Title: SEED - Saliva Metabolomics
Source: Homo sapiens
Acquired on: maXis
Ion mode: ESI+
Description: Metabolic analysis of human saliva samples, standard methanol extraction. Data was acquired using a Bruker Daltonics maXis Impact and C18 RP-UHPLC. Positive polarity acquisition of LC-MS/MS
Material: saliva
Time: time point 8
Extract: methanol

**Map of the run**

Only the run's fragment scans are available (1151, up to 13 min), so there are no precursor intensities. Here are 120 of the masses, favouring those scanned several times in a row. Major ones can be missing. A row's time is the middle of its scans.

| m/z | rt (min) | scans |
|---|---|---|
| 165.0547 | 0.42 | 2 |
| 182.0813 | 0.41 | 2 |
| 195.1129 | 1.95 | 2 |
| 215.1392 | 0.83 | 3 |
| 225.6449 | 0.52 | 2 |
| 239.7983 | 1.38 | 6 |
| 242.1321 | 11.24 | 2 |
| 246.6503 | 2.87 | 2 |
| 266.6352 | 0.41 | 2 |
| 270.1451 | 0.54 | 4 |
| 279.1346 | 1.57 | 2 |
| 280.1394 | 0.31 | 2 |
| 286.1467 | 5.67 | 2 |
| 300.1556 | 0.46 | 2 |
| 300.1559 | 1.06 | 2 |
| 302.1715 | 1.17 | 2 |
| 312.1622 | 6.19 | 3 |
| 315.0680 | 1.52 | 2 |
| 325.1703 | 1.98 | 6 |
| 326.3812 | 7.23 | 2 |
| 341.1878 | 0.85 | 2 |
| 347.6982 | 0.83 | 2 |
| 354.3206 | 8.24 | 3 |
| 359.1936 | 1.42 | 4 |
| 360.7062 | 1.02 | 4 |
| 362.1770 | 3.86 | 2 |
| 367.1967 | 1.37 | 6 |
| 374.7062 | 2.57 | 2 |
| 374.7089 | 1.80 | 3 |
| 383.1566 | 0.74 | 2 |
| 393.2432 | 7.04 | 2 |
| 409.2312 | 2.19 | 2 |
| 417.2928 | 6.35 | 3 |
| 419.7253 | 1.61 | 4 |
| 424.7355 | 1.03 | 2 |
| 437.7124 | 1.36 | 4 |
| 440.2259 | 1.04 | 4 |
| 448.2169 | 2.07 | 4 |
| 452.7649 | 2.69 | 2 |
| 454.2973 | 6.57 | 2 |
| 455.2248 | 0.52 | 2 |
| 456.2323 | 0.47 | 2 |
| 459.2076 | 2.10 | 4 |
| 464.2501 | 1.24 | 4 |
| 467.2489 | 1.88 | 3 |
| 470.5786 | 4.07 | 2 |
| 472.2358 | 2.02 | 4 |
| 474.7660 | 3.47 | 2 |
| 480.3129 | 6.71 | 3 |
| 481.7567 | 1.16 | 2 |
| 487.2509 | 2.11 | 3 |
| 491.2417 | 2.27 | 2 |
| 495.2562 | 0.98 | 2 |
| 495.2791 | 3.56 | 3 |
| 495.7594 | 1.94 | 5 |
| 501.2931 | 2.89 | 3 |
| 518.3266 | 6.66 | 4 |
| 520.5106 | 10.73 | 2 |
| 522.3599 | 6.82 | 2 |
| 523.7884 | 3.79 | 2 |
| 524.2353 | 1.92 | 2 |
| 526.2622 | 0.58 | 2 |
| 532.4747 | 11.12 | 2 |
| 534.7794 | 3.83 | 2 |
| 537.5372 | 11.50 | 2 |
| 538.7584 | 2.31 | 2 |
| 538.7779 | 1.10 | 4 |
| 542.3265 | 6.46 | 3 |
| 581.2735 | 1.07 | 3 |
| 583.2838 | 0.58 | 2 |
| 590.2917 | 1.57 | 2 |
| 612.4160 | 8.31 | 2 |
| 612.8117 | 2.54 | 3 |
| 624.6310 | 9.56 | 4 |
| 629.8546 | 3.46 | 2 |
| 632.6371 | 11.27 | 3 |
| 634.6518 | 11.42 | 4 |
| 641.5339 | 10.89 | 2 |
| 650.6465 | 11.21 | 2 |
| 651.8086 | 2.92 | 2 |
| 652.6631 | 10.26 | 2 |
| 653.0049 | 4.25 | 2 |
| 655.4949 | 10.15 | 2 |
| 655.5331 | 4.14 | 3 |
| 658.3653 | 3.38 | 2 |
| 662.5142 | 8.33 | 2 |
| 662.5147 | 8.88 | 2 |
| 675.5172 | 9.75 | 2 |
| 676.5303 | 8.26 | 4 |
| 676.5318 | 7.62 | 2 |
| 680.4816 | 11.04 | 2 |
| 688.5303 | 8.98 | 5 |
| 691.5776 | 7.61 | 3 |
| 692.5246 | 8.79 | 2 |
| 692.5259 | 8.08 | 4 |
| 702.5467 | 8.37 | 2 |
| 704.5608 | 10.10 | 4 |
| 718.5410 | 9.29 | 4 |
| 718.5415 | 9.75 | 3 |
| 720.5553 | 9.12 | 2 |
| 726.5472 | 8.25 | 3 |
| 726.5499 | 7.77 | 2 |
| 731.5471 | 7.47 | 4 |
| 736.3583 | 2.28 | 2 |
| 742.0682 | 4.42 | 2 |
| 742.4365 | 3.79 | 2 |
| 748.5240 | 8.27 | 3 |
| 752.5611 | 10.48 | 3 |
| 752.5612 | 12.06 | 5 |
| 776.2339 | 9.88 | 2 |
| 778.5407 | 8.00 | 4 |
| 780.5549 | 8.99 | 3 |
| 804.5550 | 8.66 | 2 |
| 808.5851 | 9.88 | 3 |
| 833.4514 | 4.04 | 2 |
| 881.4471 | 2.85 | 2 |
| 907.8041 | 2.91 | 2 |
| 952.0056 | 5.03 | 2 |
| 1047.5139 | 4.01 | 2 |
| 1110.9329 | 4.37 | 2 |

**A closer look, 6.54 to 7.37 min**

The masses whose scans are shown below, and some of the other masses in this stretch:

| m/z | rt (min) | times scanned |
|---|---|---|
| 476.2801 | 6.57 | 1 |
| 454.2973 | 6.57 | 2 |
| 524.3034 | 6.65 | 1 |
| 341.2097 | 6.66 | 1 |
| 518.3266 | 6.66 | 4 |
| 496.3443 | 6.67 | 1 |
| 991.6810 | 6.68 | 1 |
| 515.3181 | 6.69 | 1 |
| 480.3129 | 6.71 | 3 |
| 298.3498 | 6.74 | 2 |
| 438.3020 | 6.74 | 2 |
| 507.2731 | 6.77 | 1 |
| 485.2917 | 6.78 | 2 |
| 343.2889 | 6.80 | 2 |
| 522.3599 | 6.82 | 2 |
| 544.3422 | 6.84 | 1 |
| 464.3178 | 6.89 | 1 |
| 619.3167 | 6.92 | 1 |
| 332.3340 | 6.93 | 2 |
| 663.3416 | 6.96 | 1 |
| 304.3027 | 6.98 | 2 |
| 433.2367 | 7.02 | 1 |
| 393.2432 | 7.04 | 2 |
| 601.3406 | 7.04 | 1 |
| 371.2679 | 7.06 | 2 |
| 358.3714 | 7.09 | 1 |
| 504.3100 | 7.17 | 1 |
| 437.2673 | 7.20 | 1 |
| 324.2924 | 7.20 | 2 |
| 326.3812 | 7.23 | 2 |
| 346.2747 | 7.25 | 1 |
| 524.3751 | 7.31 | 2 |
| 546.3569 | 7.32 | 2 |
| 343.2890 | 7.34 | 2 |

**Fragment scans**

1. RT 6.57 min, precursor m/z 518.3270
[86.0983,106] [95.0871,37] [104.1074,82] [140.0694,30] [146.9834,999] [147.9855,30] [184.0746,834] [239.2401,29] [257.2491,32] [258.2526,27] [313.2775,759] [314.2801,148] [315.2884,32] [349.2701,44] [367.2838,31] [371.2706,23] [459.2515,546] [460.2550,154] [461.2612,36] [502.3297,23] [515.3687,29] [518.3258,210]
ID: Losses from the precursor: C3H9N to 459.2515. Probably LPC 16:0, C24H50NO7P, as [M+Na]+.

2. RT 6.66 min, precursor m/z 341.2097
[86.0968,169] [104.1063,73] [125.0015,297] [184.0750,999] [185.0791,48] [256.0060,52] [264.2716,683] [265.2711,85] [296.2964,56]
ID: By mass alone: 104.1063 C5H14NO+, 86.0968 C5H12N+. No confident formula. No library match.

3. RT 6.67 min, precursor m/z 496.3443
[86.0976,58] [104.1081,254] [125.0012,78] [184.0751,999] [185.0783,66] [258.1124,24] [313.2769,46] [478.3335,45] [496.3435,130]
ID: Comes out with scan 1, and the two masses fit one molecule, C24H50NO7P, as [M+Na]+ there and [M+H]+ here. LPC 16:0, C24H50NO7P, [M+H]+; lysophosphatidylcholine by its class-specific fragments.

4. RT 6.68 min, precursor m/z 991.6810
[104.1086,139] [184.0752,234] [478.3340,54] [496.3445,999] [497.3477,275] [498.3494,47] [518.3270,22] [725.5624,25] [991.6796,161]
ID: Elutes with scan 1, and together they fit one molecule, C24H50NO7P, as [M+Na]+ there and [2M+H]+ here. The ion is then C48H101N2O14P2+.

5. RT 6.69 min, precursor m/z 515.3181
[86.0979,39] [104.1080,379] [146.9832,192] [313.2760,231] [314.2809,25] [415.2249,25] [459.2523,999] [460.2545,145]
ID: Losses from the precursor: C4H8 to 459.2523. By mass alone: 104.1080 C5H14NO+. Often a marker: 104.1080 (choline); isomers are possible. No confident formula. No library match.

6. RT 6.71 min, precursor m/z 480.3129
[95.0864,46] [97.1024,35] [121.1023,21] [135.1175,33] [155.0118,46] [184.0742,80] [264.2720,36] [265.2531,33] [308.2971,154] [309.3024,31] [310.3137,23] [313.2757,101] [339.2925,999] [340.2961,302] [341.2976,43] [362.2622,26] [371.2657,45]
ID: Composition C23H47NO7P+; not identified further. Class: Glycerophospholipids.

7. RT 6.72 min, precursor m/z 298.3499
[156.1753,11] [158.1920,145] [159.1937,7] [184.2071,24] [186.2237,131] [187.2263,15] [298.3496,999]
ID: Composition C20H44N+; not identified further. Class: Organonitrogen compounds.

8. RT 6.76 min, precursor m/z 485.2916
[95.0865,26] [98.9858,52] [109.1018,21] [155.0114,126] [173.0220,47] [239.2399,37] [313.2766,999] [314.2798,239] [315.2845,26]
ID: [M+H]+ of LPG 16:0, C22H45O9P; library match, given at the level the spectrum supports. Belongs to lysophosphatidylglycerol.

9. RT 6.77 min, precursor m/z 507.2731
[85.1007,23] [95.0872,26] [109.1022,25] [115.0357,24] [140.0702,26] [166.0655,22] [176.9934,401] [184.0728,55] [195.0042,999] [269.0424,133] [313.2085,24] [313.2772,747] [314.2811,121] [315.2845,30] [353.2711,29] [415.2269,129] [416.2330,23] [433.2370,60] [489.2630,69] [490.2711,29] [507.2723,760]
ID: Elutes with scan 8, and together they fit one molecule, C22H45O9P, as [M+H]+ there and [M+Na]+ here. Probably LPG 16:0, C22H45O9P, as [M+Na]+.

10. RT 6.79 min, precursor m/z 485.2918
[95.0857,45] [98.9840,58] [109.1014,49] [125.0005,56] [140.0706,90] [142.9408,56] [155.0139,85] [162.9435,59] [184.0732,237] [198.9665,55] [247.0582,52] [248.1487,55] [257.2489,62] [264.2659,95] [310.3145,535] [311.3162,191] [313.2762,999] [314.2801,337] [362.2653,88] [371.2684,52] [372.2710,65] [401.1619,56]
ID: Probably LPG 16:0, C22H45O9P, as [M+H]+.

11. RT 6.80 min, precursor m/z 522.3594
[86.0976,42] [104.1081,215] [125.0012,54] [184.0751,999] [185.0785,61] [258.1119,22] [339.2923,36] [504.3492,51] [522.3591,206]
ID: [M+H]+ of LPC 18:1, C26H52NO7P (rule-based lipid annotation).

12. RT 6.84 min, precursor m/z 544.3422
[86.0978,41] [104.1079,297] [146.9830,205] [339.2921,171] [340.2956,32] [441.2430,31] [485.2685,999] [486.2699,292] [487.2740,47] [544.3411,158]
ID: Comes out with scan 11, and the two masses fit one molecule, C26H52NO7P, as [M+H]+ there and [M+Na]+ here. Losses from the precursor: C3H9N to 485.2685. Tentatively the lipid LPC 18:1 (C26H52NO7P, [M+Na]+).

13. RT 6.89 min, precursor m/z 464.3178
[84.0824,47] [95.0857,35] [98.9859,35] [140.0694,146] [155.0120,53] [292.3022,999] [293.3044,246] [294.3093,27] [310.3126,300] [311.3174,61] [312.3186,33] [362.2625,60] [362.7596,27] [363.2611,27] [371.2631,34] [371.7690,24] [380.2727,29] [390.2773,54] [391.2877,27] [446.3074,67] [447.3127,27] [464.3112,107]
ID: C23H46NO6P, [M+H]+: LPE O-18:2 or an isomer (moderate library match).

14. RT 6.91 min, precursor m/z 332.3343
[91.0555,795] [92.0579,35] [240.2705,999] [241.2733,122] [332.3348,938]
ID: Composition C23H42N+; not identified further. This scan alone may not settle the call.

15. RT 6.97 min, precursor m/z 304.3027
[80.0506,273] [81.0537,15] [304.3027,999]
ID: [M]+ of C21H38N; probably Cetylpyridinium, CCCCCCCCCCCCCCCC[n+]1ccccc1 or a near isomer. Class: Pyridines and derivatives.

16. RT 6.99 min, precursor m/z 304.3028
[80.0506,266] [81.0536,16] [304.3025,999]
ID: Best ion formula, uncertain: C21H38N+.

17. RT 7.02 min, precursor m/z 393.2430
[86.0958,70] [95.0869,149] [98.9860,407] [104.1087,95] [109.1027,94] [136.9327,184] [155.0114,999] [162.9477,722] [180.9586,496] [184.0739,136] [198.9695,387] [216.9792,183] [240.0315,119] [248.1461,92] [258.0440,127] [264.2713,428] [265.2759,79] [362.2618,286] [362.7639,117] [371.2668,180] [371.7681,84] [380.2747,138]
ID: By mass alone: 109.1027 C8H13+, 104.1087 C5H14NO+, 95.0869 C7H11+, 86.0958 C5H12N+. No confident formula. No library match.

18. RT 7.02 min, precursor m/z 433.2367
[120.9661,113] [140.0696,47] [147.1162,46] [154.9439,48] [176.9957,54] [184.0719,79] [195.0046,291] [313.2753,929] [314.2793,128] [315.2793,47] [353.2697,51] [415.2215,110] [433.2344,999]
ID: Composition C19H39NaO7P+; not identified further.

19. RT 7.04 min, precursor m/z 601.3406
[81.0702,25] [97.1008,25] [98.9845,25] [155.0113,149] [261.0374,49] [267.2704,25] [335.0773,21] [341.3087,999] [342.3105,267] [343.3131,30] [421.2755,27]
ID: Probably LPI 18:0, C27H53O12P, as [M+H]+.

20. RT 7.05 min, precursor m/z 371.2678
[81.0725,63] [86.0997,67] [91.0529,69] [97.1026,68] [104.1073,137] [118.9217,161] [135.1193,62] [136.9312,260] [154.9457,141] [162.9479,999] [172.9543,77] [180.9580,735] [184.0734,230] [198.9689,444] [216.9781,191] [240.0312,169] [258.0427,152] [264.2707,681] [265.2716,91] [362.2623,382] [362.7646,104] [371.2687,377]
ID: By mass alone: 135.1193 C10H15+, 104.1073 C5H14NO+, 97.1026 C7H13+. No confident formula. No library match.

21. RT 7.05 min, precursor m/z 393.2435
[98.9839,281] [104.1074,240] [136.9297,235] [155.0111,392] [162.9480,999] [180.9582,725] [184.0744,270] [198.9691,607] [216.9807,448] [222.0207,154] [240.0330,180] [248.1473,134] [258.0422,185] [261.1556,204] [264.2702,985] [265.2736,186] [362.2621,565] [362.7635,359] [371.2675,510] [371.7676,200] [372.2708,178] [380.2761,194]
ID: By mass alone: 104.1074 C5H14NO+. Often a marker: 104.1074 (choline); isomers are possible. No confident formula. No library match.

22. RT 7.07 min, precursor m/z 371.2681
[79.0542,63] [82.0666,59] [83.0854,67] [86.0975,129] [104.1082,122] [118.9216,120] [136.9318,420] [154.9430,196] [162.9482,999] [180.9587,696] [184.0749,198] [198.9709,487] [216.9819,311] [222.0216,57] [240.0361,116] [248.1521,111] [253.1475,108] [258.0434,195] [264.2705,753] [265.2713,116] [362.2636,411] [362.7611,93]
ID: By mass alone: 104.1082 C5H14NO+, 86.0975 C5H12N+, 83.0854 C6H11+, 82.0666 C5H8N+. No confident formula. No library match.

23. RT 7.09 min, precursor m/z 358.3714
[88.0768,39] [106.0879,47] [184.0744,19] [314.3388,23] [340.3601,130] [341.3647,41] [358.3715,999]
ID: Composition C22H48NO2+; not identified further.

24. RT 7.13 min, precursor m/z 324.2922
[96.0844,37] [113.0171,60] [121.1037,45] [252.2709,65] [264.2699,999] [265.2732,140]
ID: Losses from the precursor: C2H4O2 to 264.2699. Tentatively the lipid Cer 20:1;O2 (C20H39NO3, [M+H-H2O]+). This scan alone may not settle the call.

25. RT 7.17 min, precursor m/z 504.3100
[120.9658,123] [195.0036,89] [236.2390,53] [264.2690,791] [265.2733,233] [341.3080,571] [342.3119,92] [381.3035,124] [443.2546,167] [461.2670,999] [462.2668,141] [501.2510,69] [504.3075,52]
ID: Level 3: C23H48NO7P | [M+Na]+ | LPE 18:0 or isomer. Belongs to lysophosphatidylethanolamine.

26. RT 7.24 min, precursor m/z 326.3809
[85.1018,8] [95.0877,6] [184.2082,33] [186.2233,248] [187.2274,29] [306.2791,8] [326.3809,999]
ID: [M]+ of C22H48N: Didecyl-dimethylammonium, CCCCCCCCCC[N+](C)(C)CCCCCCCCCC, or an isomer much like it. Class: Organonitrogen compounds.

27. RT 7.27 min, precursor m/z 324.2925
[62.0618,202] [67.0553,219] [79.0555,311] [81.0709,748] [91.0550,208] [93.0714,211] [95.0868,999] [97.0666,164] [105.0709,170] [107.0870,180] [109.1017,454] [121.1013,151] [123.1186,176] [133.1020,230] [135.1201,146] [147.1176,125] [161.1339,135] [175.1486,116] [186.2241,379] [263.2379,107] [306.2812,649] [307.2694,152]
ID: Best ion formula, uncertain: C20H38NO2+.

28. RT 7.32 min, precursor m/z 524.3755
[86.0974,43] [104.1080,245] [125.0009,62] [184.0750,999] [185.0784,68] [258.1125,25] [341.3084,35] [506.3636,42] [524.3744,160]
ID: Lipid: LPC 18:0 (C26H54NO7P, [M+H]+).

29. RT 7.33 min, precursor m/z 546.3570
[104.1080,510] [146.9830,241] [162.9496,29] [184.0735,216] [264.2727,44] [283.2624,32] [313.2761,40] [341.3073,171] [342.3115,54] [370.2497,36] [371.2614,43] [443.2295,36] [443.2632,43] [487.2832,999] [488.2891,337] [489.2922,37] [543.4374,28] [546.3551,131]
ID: Appears at about the same time as scan 28, and together they fit one molecule, C26H54NO7P, as [M+H]+ there and [M+Na]+ here. Losses from the precursor: C3H9N to 487.2832. Tentatively the lipid LPC 18:0 (C26H54NO7P, [M+Na]+).

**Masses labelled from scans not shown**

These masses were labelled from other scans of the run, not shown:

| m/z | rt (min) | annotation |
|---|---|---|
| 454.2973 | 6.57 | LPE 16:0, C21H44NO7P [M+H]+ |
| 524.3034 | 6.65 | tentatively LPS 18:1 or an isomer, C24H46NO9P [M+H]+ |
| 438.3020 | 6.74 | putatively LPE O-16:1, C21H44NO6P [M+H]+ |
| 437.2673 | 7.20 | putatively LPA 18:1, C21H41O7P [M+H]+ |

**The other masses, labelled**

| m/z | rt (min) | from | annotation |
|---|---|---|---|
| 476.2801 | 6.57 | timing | probably [M+Na]+ of the molecule that gives 454.2973 (LPE 16:0) |
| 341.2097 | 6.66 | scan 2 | no label |
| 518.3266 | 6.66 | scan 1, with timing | probably [M+Na]+ of the molecule that gives 496.3443 (LPC 16:0) |
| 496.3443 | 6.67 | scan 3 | LPC 16:0, C24H50NO7P [M+H]+ |
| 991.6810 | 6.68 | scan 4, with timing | probably [2M+H]+ of the molecule that gives 496.3443 (LPC 16:0) |
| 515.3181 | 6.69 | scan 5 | no label |
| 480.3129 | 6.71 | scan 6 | C23H47NO7P+ |
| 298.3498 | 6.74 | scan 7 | C20H44N+ |
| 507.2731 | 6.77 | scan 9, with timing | probably [M+Na]+ of the molecule that gives 485.2917 (putatively LPG 16:0) |
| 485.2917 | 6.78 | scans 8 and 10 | putatively LPG 16:0, C22H45O9P [M+H]+ |
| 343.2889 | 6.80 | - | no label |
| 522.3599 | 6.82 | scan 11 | LPC 18:1, C26H52NO7P [M+H]+ |
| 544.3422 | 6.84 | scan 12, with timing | probably [M+Na]+ of the molecule that gives 522.3599 (LPC 18:1) |
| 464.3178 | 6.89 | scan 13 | tentatively LPE O-18:2 or an isomer, C23H46NO6P [M+H]+ |
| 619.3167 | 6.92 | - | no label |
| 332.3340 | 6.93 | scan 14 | probably C23H42N+ |
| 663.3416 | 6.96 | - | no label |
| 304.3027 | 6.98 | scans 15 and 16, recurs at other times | likely Cetylpyridinium or an isomer, C21H38N [M]+, usually a lab contaminant (perhaps background, or a peak's tail) |
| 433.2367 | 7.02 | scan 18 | probably C19H39NaO7P+ |
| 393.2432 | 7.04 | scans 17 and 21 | no label |
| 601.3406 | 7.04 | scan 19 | likely LPI 18:0, C27H53O12P [M+H]+ |
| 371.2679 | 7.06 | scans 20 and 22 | no label |
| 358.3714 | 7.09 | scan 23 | C22H48NO2+ |
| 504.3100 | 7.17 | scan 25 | tentatively LPE 18:0 or an isomer, C23H48NO7P [M+Na]+ |
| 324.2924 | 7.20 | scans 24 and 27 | tentatively Cer 20:1;O2, C20H39NO3 [M+H-H2O]+ |
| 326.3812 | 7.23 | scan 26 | Didecyl-dimethylammonium or an isomer, C22H48N [M]+, usually a lab contaminant |
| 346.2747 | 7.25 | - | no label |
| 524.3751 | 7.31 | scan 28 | LPC 18:0, C26H54NO7P [M+H]+ |
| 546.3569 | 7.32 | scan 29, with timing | probably [M+Na]+ of the molecule that gives 524.3751 (LPC 18:0) |
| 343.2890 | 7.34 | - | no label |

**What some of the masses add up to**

- At 6.57 min, 2 masses probably come from one molecule, LPE 16:0 (C21H44NO7P): 454.2973 [M+H]+ and 476.2801 [M+Na]+.
- At 6.67 min, 3 masses probably come from one molecule, LPC 16:0 (C24H50NO7P): 496.3443 [M+H]+, 518.3266 [M+Na]+ and 991.6810 [2M+H]+.
- At 6.78 min, 2 masses probably come from one molecule, putatively LPG 16:0 (C22H45O9P): 485.2917 [M+H]+ and 507.2731 [M+Na]+.
- At 6.82 min, 2 masses probably come from one molecule, LPC 18:1 (C26H52NO7P): 522.3599 [M+H]+ and 544.3422 [M+Na]+.
- At 7.31 min, 2 masses probably come from one molecule, LPC 18:0 (C26H54NO7P): 524.3751 [M+H]+ and 546.3569 [M+Na]+.